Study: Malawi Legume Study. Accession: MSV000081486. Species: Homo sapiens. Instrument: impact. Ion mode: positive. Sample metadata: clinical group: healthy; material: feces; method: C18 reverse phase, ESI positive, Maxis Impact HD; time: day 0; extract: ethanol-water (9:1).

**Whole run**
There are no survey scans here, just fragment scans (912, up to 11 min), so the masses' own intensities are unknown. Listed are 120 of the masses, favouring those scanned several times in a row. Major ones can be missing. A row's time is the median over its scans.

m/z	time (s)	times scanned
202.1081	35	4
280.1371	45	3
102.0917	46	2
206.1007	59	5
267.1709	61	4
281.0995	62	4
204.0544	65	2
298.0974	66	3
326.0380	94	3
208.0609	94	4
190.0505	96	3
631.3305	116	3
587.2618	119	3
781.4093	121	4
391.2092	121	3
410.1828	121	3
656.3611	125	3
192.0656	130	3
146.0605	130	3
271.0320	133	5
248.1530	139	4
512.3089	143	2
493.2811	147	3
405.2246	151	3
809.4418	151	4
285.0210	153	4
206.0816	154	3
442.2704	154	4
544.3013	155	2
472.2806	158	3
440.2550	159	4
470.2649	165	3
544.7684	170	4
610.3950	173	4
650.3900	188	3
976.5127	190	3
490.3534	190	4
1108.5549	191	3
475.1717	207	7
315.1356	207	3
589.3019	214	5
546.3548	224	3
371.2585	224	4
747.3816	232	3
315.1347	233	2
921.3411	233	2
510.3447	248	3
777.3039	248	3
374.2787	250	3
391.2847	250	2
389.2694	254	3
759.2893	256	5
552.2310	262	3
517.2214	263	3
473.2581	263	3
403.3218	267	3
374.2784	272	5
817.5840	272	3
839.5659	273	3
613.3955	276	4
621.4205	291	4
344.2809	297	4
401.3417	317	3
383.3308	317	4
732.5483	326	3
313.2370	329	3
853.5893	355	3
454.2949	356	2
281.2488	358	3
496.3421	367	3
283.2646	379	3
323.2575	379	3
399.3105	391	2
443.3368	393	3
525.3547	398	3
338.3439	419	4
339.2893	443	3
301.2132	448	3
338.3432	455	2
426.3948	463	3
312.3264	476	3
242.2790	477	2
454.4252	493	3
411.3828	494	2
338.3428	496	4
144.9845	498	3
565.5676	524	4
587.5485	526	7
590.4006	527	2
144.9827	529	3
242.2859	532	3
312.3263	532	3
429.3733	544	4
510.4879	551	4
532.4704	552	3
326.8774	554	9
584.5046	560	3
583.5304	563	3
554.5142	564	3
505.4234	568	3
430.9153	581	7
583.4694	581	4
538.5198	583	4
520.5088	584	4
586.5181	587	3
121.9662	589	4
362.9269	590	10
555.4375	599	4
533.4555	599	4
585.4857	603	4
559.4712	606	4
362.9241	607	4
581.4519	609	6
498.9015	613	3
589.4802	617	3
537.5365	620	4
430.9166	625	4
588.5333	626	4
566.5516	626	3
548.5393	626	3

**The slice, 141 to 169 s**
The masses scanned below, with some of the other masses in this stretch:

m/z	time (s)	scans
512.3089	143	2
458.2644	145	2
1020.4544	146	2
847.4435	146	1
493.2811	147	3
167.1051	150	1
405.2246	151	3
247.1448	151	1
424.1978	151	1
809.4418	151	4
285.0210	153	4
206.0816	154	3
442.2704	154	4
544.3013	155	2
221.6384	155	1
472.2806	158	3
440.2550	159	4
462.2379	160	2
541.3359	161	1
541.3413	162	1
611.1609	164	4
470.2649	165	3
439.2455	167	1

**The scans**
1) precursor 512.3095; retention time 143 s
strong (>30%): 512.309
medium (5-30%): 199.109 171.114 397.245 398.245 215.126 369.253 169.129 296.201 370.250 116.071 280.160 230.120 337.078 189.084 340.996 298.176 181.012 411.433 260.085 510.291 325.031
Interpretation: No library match. No confident formula. By mass alone: 116.071 C5H10NO2+.

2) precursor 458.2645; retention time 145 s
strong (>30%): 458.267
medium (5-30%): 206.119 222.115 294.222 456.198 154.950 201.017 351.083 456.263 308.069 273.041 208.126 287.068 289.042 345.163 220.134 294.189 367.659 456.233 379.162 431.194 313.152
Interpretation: Ion formula probably C25H36N3O5+. This scan alone may not settle the call.

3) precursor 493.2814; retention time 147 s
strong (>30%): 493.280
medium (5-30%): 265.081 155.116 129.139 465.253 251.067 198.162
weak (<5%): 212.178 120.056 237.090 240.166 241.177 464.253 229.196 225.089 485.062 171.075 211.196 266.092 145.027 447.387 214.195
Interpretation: Composition C28H37N4O4+; not identified further. This scan alone may not settle the call. (p = 0.96).
Annotated peaks:
- 493.280 = C28H37N4O4+ (precursor)
- 465.253 = C26H33N4O4+ (loss of C2H4)
- 464.253 = C27H34N3O4+ (loss of CH3N)
- 266.092 = C15H12N3O2+
- 229.196 = C17H25+
- 225.089 = C10H13N2O4+
- 129.139 = C7H17N2+
- 120.056 = C6H6N3+

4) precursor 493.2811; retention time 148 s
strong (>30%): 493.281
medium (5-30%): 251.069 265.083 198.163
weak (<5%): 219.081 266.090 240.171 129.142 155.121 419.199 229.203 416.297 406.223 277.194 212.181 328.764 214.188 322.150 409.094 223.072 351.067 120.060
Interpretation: Tentatively O=C1C2c3cc(ccc3OC2c2ccc(O)cc2)C2CC(O)=NCCCN1CCCCNCCCN2 or a related isomer (C28H36N4O4, [M+H]+). This scan alone may not settle the call. (p = 0.51).
Annotated peaks:
- 493.281 = C28H37N4O4+ (precursor)
- 419.199 = C25H27N2O4+ (loss of C3H10N2)
- 277.194 = C21H25+
- 240.171 = C12H22N3O2+
- 229.203 = C11H25N4O+
- 223.072 = C10H11N2O4+
- 219.081 = C16H11O+
Chance of each structure for C28H36N4O4 [M+H]+:
- O=C1C2c3cc(ccc3OC2c2ccc(O)cc2)C2CC(O)=NCCCN1CCCCNCCCN2: 34%
- O=C1CC2NCCCNCCCCN(CCCN1)C(=O)C1c3c(cccc32)OC1c1ccc(O)cc1: 10%
- O=C1CC2NCCCNCCCCN(CCCN1)C(=O)C=Cc1ccc(O)c(c1)Oc1ccc2cc1: 5%
- none of these: 51%

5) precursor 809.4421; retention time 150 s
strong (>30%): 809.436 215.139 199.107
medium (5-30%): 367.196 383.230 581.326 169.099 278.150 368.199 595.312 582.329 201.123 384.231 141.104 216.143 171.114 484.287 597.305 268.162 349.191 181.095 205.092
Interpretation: Ion formula probably C37H61N8O12+. (p = 0.56).
Annotated peaks:
- 809.436 = C37H61N8O12+ (precursor)
- 278.150 = C14H20N3O3+
- 268.162 = C8H22N5O5+
- 215.139 = C10H19N2O3+
- 205.092 = C6H13N4O4+
- 201.123 = C9H17N2O3+
- 199.107 = C9H15N2O3+
- 171.114 = C8H15N2O2+

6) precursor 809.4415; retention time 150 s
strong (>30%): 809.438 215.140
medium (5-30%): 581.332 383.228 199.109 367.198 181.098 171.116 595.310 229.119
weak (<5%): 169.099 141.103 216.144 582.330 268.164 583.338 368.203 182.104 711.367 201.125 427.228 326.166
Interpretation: Ion formula probably C37H61N8O12+. (p = 0.56).
Annotated peaks:
- 809.438 = C37H61N8O12+ (precursor)
- 215.140 = C10H19N2O3+
- 201.125 = C9H17N2O3+
- 199.109 = C9H15N2O3+
- 181.098 = C9H13N2O2+
- 171.116 = C13H15+
- 169.099 = C8H13N2O2+
- 141.103 = C7H13N2O+

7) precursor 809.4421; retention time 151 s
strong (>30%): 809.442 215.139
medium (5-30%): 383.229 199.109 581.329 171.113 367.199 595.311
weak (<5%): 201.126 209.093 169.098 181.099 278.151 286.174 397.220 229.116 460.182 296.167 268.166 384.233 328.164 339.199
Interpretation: Ion formula probably C37H61N8O12+. (p = 0.56).
Annotated peaks:
- 809.442 = C37H61N8O12+ (precursor)
- 286.174 = C8H24N5O6+
- 278.151 = C14H20N3O3+
- 268.166 = C13H22N3O3+
- 215.139 = C10H19N2O3+
- 209.093 = C10H13N2O3+
- 199.109 = C9H15N2O3+
- 171.113 = C8H15N2O2+
- 169.098 = C8H13N2O2+

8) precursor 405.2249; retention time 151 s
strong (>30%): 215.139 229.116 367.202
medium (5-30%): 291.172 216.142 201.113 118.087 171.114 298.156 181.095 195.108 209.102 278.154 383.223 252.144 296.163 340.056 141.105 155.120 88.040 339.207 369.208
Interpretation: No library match. No confident formula. By mass alone: 118.087 C5H12NO2+, 88.040 C3H6NO2+.

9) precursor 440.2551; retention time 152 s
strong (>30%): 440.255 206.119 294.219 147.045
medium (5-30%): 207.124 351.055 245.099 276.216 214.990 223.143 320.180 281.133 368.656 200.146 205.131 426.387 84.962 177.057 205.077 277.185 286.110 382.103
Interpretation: Ion C25H34N3O4+, likely [M+H]+ of C25H33N3O4; structure open. (p = 0.81).
Annotated peaks:
- 440.255 = C25H34N3O4+ (precursor)
- 281.133 = C22H17+
- 223.143 = C12H19N2O2+
- 206.119 = C12H16NO2+
- 205.077 = C14H9N2+
- 147.045 = C9H7O2+
Chance of each structure for C25H33N3O4 [M+H]+:
- O=C(C=Cc1ccc(O)cc1)NCCCCNCCCNC(=O)CCc1ccc(O)cc1 (in silico): 20%
- O=C(C=Cc1ccc(O)cc1)NCCCNCCCCNC(=O)CCc1ccc(O)cc1 (in silico): 3%
- none of these: 77%

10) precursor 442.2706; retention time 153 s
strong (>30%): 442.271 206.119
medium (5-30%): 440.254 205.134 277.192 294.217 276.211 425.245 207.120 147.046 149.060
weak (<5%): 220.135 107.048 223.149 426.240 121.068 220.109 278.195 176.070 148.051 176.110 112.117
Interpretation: Ion C25H36N3O4+, likely [M+H]+ of C25H35N3O4; structure open. (p = 0.85). Class: Phenols.
Annotated peaks:
- 442.271 = C25H36N3O4+ (precursor)
- 426.240 = C24H32N3O4+ (loss of CH4)
- 425.245 = C25H33N2O4+ (loss of NH3)
- 294.217 = C16H28N3O2+
- 277.192 = C16H25N2O2+
- 223.149 = C17H19+
- 206.119 = C12H16NO2+
- 205.134 = C12H17N2O+
- 149.060 = C9H9O2+
Chance of each structure for C25H35N3O4 [M+H]+:
- NCCCCN(CCCNC(=O)CCc1ccc(O)cc1)C(=O)CCc1ccc(O)cc1 (in silico): 11%
- O=C(CCc1ccc(O)cc1)NCCCCNCCCNC(=O)CCc1ccc(O)cc1 (in silico): 5%
- none of these: 84%

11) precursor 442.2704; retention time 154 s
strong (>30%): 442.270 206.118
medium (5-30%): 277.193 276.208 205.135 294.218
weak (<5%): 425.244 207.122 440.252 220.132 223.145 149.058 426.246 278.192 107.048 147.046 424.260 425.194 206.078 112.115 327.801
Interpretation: Ion C25H36N3O4+, likely [M+H]+ of C25H35N3O4; structure open. (p = 0.88). Class: Phenols.
Annotated peaks:
- 442.270 = C25H36N3O4+ (precursor)
- 425.244 = C25H33N2O4+ (loss of NH3)
- 294.218 = C16H28N3O2+
- 278.192 = C20H24N+
- 277.193 = C16H25N2O2+
- 276.208 = C16H26N3O+
- 223.145 = C12H19N2O2+
- 220.132 = C13H18NO2+
- 206.118 = C12H16NO2+
- 205.135 = C12H17N2O+
Chance of each structure for C25H35N3O4 [M+H]+:
- NCCCCN(CCCNC(=O)CCc1ccc(O)cc1)C(=O)CCc1ccc(O)cc1 (in silico): 11%
- O=C(CCc1ccc(O)cc1)NCCCCNCCCNC(=O)CCc1ccc(O)cc1 (in silico): 5%
- none of these: 84%

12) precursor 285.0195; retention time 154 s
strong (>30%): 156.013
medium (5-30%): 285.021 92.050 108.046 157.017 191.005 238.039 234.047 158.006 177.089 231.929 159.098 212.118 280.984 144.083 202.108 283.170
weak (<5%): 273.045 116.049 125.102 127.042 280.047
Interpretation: Likely Sulfachloropyridazine, Nc1ccc(S(=O)(=O)Nc2ccc(Cl)nn2)cc1 (C10H9ClN4O2S, [M+H]+). (p = 0.71). Class: Benzene and substituted derivatives.
Annotated peaks:
- 285.021 = C10H10ClN4O2S+ (precursor)
- 238.039 = C10H9ClN3O2+ (loss of HNS)
- 191.005 = C6H8ClN2OS+ (loss of C4H2N2O)
- 156.013 = C6H6NO2S+ from *S(=O)(=O)c1ccc(N)cc1
- 116.049 = C8H6N+
- 92.050 = C6H6N+ from *c1ccc(N)cc1
Chance of each structure for C10H9ClN4O2S [M+H]+:
- Sulfachloropyridazine, Nc1ccc(S(=O)(=O)Nc2ccc(Cl)nn2)cc1: 71%
- Sulfaclozine, Nc1ccc(S(=O)(=O)Nc2cncc(Cl)n2)cc1: 9%
- none of these: 20%

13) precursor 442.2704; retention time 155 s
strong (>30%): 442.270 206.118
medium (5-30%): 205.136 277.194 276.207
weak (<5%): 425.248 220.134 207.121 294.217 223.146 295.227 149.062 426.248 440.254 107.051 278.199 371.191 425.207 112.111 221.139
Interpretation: Ion C25H36N3O4+, likely [M+H]+ of C25H35N3O4; structure open. (p = 0.88). Class: Phenols.
Annotated peaks:
- 442.270 = C25H36N3O4+ (precursor)
- 295.227 = C18H31O3+
- 294.217 = C16H28N3O2+
- 277.194 = C21H25+
- 276.207 = C16H26N3O+
- 220.134 = C13H18NO2+
- 206.118 = C12H16NO2+
Chance of each structure for C25H35N3O4 [M+H]+:
- NCCCCN(CCCNC(=O)CCc1ccc(O)cc1)C(=O)CCc1ccc(O)cc1 (in silico): 11%
- O=C(CCc1ccc(O)cc1)NCCCCNCCCNC(=O)CCc1ccc(O)cc1 (in silico): 5%
- none of these: 84%

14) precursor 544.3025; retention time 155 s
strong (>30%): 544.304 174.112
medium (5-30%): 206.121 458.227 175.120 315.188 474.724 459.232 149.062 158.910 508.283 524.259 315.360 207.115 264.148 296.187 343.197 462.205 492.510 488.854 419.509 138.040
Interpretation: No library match. No confident formula. Mass differences fit 2 H2O to 508.283.

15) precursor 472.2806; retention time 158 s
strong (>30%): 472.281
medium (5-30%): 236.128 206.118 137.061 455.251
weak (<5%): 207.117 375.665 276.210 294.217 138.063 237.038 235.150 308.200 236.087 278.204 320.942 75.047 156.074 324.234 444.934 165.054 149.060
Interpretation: Ion C26H38N3O5+, likely [M+H]+ of C26H37N3O5; structure open. (p = 0.88). Class: Phenols. This scan alone may not settle the call.
Annotated peaks:
- 472.281 = C26H38N3O5+ (precursor)
- 455.251 = C26H35N2O5+ (loss of NH3)
- 324.234 = C22H30NO+
- 308.200 = C21H26NO+
- 294.217 = C16H28N3O2+
- 236.128 = C13H18NO3+
- 207.117 = C16H15+
- 206.118 = C12H16NO2+
- 165.054 = C9H9O3+
- 149.060 = C9H9O2+
- 137.061 = C8H9O2+

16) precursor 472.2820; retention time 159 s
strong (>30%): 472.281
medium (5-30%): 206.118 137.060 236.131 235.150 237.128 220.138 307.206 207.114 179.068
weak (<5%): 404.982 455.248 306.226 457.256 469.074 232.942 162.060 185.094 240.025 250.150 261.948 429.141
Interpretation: Ion C26H38N3O5+, likely [M+H]+ of C26H37N3O5; structure open. (p = 0.85). Class: Phenols. This scan alone may not settle the call.
Annotated peaks:
- 472.281 = C26H38N3O5+ (precursor)
- 307.206 = C22H27O+
- 306.226 = C15H32NO5+
- 237.128 = C17H17O+
- 235.150 = C18H19+
- 207.114 = C11H15N2O2+
- 206.118 = C12H16NO2+
- 137.060 = C8H9O2+

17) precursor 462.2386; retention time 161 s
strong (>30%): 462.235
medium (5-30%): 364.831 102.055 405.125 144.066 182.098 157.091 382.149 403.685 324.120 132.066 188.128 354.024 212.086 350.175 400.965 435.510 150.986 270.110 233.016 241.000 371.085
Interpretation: Appears at about the same time as scan 9, and together they fit one molecule, C25H33N3O4, as [M+H]+ there and [M+Na]+ here. The ion is then C25H33N3NaO4+.

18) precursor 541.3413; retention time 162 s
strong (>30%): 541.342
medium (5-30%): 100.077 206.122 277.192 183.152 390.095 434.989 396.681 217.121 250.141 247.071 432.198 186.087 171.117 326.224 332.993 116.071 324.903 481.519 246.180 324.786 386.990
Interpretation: Ion formula probably C30H45N4O5+. This scan alone may not settle the call.

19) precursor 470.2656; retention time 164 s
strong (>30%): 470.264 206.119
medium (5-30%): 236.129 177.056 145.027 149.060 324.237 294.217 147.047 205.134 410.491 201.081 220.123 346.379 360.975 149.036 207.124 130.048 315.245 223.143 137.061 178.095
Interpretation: Ion formula probably C26H36N3O5+. (p = 0.55).
Annotated peaks:
- 470.264 = C26H36N3O5+ (precursor)
- 315.245 = C20H31N2O+
- 294.217 = C16H28N3O2+
- 236.129 = C13H18NO3+
- 223.143 = C12H19N2O2+
- 206.119 = C12H16NO2+
- 205.134 = C12H17N2O+
- 177.056 = C10H9O3+
- 149.060 = C9H9O2+
- 137.061 = C8H9O2+

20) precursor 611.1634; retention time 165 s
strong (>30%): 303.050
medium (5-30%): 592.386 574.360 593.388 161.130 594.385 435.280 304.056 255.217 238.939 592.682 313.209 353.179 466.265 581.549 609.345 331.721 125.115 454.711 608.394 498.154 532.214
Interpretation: Ion formula probably C27H31O16+. (p = 0.88). Class: Flavonoids.
Annotated peaks:
- 303.050 = C15H11O7+

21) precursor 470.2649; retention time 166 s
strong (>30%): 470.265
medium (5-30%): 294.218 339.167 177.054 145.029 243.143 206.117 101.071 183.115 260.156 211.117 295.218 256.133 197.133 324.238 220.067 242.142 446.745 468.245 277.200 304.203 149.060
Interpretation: Ion formula probably C26H36N3O5+. This scan alone may not settle the call. (p = 0.78).
Annotated peaks:
- 470.265 = C26H36N3O5+ (precursor)
- 304.203 = C17H26N3O2+
- 295.218 = C20H27N2+
- 294.218 = C16H28N3O2+
- 256.133 = C16H18NO2+
- 206.117 = C12H16NO2+
- 197.133 = C15H17+
- 177.054 = C10H9O3+
- 149.060 = C9H9O2+
- 145.029 = C9H5O2+
- 101.071 = C4H9N2O+

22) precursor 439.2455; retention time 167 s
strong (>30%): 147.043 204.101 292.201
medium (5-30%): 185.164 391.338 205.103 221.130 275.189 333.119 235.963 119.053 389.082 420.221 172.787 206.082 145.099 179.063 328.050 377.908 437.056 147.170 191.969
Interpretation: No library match. Candidate ion formulas, none certain: C23H39N2O2S2+ 0.08.

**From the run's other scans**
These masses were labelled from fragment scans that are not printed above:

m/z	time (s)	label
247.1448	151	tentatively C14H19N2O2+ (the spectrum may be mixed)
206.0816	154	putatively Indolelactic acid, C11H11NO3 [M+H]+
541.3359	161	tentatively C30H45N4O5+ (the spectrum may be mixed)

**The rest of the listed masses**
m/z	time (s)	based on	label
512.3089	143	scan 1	unassigned
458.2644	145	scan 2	tentatively C25H36N3O5+
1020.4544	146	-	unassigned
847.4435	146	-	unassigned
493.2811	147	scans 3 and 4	tentatively O=C1C2c3cc(ccc3OC2c2ccc(O)cc2)C2CC(O)=NCCCN1CCCCNCCCN2 or an isomer, C28H36N4O4 [M+H]+
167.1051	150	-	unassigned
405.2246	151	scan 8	unassigned
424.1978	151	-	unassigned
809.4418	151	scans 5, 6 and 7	tentatively C37H61N8O12+
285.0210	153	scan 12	likely Sulfachloropyridazine, C10H9ClN4O2S [M+H]+, often an added standard
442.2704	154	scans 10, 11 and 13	probably C25H35N3O4 [M+H]+
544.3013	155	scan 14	unassigned
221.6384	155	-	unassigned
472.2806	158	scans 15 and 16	probably C26H37N3O5 [M+H]+
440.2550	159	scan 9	probably C25H33N3O4 [M+H]+
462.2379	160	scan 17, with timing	probably [M+Na]+ of the molecule that gives 440.2550 (C25H33N3O4)
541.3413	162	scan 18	tentatively C30H45N4O5+
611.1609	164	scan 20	tentatively C27H31O16+
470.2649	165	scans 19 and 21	tentatively C26H36N3O5+
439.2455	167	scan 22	unassigned

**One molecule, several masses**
- At 159 s, 2 masses probably come from one molecule, C25H33N3O4: 440.2550 [M+H]+ and 462.2379 [M+Na]+.